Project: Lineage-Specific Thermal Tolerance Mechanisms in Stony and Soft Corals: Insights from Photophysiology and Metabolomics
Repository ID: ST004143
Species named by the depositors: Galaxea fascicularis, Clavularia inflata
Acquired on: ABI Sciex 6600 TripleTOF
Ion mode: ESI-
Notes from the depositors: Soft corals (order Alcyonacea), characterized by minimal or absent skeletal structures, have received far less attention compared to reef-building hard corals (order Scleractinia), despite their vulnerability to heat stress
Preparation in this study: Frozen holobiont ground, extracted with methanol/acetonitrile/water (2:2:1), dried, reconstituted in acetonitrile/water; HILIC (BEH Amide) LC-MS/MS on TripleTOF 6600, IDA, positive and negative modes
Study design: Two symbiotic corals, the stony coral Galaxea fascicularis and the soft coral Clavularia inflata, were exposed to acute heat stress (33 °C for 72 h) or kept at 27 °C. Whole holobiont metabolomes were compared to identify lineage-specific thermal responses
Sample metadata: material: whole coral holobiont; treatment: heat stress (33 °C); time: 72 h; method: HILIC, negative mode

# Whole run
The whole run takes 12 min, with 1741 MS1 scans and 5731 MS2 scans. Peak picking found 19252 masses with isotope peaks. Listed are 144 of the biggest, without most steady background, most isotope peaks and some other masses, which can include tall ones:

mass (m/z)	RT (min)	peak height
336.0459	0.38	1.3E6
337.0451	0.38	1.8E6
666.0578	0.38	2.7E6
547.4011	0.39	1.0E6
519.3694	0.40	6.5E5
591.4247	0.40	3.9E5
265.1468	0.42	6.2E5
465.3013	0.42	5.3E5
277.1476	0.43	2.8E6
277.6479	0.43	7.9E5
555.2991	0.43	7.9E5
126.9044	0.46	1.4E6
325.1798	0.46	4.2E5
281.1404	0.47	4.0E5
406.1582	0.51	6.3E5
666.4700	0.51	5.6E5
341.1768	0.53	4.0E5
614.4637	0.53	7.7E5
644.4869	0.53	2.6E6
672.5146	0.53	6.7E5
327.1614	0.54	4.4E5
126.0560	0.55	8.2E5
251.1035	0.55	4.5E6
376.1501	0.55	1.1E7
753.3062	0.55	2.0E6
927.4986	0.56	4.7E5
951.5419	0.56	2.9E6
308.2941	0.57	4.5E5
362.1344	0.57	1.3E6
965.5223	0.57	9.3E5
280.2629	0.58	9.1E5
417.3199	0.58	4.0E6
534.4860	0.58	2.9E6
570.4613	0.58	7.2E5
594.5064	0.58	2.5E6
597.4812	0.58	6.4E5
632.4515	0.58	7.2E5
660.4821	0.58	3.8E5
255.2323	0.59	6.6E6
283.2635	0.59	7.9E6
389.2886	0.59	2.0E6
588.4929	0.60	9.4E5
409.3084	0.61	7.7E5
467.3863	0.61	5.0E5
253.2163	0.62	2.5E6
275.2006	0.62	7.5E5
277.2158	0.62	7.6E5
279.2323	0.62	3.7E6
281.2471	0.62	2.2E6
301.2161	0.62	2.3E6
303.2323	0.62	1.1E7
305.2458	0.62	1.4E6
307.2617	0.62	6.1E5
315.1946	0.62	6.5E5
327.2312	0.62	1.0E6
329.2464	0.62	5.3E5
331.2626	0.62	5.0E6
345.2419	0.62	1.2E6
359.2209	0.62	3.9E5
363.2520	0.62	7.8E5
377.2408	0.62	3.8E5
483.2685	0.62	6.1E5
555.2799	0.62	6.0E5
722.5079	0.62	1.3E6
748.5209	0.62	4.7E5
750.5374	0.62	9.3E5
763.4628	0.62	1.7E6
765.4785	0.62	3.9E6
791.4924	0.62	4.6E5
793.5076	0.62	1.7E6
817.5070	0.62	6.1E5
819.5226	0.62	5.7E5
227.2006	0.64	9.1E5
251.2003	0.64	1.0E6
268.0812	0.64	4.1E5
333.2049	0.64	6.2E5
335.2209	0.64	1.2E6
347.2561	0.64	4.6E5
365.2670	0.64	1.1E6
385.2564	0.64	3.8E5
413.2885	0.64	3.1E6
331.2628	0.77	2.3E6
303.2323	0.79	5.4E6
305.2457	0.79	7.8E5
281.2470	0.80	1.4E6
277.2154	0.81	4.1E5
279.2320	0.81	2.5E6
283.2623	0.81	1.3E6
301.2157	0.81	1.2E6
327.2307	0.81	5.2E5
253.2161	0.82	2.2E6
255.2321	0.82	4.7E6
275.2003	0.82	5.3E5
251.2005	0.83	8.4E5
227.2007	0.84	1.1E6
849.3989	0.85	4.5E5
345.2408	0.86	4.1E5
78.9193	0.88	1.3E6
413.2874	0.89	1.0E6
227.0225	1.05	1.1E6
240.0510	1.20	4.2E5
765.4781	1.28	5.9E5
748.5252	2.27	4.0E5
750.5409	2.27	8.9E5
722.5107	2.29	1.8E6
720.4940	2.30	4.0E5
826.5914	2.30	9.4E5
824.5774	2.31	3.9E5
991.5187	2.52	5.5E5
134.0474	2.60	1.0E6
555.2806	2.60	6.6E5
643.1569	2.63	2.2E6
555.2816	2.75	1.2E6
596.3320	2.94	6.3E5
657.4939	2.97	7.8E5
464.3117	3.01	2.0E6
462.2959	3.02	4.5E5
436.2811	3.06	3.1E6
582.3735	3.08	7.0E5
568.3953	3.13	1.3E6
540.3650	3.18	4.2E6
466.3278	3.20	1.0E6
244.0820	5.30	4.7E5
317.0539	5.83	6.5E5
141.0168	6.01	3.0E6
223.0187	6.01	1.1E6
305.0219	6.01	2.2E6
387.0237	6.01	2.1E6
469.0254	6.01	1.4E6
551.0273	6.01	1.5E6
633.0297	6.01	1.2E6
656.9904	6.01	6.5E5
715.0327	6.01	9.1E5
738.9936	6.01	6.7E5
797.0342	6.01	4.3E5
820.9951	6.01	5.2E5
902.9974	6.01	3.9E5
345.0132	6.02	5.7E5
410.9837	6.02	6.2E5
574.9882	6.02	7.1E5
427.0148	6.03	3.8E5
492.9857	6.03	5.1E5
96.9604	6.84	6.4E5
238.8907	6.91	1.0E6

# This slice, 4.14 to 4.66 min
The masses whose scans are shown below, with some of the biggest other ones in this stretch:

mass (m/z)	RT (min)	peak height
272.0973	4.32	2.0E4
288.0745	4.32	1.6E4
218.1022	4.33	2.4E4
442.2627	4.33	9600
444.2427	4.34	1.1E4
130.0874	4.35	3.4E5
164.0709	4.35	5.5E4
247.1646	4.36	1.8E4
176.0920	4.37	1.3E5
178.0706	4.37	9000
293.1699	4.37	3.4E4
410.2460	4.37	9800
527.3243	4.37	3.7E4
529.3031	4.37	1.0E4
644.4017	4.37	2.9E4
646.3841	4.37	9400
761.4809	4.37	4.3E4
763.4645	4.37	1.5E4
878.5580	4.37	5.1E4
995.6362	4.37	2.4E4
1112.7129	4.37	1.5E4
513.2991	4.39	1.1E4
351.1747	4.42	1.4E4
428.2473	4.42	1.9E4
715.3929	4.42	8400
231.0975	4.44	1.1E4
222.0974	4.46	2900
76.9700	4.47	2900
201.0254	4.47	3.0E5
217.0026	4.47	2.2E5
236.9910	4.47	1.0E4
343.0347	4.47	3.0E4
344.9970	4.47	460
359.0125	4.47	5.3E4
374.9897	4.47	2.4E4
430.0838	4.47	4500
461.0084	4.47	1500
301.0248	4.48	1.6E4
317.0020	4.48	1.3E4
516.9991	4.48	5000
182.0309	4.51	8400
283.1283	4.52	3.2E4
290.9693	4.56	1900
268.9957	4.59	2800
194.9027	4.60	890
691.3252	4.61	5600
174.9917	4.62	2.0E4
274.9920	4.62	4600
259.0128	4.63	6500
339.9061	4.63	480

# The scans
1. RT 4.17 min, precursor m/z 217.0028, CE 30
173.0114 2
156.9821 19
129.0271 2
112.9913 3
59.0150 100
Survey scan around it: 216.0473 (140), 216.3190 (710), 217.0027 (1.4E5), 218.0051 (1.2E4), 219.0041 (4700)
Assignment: Precursor loses C2H4O2 to 156.9821. By mass alone: 59.0150 C2H3O2-. Tentative formulas, best first: C5H5N4O4S-, score 0.88. If right, neutral C5H6N4O4S, [M-H]-. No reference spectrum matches.

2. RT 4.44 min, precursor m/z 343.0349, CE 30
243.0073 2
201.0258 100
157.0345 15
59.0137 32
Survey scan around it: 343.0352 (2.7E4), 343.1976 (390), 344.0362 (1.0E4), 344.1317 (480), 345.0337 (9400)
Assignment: By mass alone: 59.0137 C2H3O2-. No formula scored well. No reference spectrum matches.

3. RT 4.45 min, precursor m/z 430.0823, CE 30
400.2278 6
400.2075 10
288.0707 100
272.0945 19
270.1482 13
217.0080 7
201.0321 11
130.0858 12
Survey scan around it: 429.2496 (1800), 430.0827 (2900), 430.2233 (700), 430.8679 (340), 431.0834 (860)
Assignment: Tentative formulas, best first: C17H22NO8P2-, score 0.15. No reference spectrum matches.

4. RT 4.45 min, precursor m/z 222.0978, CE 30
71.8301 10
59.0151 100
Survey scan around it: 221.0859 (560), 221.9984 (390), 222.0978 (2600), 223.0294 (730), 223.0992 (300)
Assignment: Ion formula C8H16NO6-; adduct and structure open. This scan alone may not settle the call.
Fragment ions: 59.0151 = C2H3O2-

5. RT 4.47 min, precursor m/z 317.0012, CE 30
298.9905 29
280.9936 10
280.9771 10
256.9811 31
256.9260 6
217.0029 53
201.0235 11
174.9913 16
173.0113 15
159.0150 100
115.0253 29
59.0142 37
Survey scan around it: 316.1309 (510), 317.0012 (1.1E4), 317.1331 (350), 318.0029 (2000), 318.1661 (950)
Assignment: Precursor loses H2O to 298.9905, C2H4O2 to 256.9811. By mass alone: 59.0142 C2H3O2-. Tentative formulas, best first: C9H9N4O5S2-, score 0.16. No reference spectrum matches.

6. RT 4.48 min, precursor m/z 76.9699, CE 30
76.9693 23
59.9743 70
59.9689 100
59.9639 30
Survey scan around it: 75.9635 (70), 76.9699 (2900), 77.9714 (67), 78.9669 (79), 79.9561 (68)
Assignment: Best ion formula, uncertain: CHO2S-.

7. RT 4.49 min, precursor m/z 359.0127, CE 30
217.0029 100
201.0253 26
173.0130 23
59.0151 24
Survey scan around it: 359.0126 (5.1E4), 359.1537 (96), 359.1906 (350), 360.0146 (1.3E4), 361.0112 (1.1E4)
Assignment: By mass alone: 59.0151 C2H3O2-. No formula scored well. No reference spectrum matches.

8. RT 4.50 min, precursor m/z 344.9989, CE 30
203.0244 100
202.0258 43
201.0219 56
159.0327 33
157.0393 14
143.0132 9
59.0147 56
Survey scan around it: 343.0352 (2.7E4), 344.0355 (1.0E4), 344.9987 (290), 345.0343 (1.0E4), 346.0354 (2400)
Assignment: By mass alone: 59.0147 C2H3O2-. Tentative formulas, best first: C15H9N2O4S2-, score 0.47. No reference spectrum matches. The spectrum may be mixed.

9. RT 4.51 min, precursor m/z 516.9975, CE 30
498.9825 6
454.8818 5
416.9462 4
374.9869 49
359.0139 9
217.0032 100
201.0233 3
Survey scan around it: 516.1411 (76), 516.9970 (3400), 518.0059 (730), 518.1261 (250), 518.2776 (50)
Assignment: Reads as metal adduct ion.

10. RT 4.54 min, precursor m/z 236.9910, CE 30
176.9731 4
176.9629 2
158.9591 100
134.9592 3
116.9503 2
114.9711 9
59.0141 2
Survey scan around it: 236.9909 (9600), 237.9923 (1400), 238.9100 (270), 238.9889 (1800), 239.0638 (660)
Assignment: Reads as inorganic or metal-containing ion.

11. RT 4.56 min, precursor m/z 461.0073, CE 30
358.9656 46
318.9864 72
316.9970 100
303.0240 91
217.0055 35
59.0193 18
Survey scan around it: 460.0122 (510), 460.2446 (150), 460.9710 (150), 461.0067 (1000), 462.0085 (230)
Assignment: Tentative formulas, best first: C16H14O14P-, score 0.43. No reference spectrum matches.

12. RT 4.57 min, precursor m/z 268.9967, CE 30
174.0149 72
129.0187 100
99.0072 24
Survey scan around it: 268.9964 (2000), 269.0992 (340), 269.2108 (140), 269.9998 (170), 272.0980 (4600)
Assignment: Best ion formula, uncertain: C7H9O9S-. This scan alone may not settle the call.
Fragment ions: 129.0187 = C5H5O4-; 99.0072 = C4H3O3-

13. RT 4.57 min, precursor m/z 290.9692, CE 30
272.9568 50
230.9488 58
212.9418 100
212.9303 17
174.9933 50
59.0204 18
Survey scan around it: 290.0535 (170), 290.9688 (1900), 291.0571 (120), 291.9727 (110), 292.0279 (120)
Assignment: Reads as inorganic or metal-containing ion.

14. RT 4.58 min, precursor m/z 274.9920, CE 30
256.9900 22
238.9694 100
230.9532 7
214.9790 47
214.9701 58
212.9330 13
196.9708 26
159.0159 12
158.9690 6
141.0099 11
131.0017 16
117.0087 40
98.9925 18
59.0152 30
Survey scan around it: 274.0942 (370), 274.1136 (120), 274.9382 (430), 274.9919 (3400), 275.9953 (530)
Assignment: Reads as inorganic or metal-containing ion. This scan alone may not settle the call.

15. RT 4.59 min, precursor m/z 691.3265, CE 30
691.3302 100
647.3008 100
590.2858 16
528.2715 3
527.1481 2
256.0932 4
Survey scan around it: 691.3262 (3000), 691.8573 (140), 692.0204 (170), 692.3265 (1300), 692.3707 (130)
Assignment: Tentative formulas, best first: C43H47O8-, score 0.19; C36H51O13-, score 0.13. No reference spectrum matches.

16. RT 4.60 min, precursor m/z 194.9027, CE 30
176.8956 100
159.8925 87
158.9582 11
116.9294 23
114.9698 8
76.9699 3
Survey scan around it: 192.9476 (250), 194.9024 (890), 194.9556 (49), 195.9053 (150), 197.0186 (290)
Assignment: Reads as inorganic or metal-containing ion.

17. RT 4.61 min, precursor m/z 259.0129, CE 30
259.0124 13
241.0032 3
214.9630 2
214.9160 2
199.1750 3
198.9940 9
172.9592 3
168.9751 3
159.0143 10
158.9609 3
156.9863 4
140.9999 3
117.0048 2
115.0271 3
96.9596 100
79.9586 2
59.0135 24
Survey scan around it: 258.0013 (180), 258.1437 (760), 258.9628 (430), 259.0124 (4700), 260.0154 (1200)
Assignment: Precursor loses C6H10O5 to 96.9596. By mass alone: 59.0135 C2H3O2-. No formula scored well. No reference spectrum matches.

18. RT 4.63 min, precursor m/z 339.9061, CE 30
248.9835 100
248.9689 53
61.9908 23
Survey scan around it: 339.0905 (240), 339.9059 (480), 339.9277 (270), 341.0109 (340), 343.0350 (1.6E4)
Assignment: Reads as inorganic or metal-containing ion.

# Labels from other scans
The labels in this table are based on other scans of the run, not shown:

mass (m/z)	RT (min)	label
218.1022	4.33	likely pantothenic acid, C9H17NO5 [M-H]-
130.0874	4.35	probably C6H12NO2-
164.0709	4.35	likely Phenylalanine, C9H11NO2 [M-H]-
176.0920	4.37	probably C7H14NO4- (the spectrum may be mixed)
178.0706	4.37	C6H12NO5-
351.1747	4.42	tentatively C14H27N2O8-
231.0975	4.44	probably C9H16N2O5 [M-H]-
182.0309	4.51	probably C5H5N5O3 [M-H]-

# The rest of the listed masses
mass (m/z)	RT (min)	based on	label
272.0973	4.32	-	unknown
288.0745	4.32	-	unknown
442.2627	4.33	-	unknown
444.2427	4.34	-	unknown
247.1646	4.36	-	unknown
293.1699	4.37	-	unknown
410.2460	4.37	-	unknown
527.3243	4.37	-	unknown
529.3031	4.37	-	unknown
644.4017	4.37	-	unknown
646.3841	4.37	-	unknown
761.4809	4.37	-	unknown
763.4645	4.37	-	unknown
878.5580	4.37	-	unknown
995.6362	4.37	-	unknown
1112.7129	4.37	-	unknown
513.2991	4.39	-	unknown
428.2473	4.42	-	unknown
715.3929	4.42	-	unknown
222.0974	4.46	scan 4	probably C8H16NO6-
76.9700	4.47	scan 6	tentatively CHO2S-
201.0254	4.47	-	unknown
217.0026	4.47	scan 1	unknown
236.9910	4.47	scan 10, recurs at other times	probably an inorganic or metal-containing ion (perhaps background, or a peak's tail)
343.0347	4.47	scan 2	unknown
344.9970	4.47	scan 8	unknown
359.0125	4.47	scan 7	unknown
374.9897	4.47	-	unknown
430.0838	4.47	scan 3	unknown
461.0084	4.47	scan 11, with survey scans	probably an isotope peak of 459.0112
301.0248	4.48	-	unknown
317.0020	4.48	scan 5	unknown
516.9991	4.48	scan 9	probably a metal adduct ion
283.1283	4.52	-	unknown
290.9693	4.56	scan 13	probably an inorganic or metal-containing ion
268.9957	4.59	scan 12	tentatively C7H9O9S-
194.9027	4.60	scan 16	probably an inorganic or metal-containing ion
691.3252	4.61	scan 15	unknown
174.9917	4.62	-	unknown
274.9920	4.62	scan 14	probably an inorganic or metal-containing ion
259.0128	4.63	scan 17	unknown
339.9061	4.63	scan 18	probably an inorganic or metal-containing ion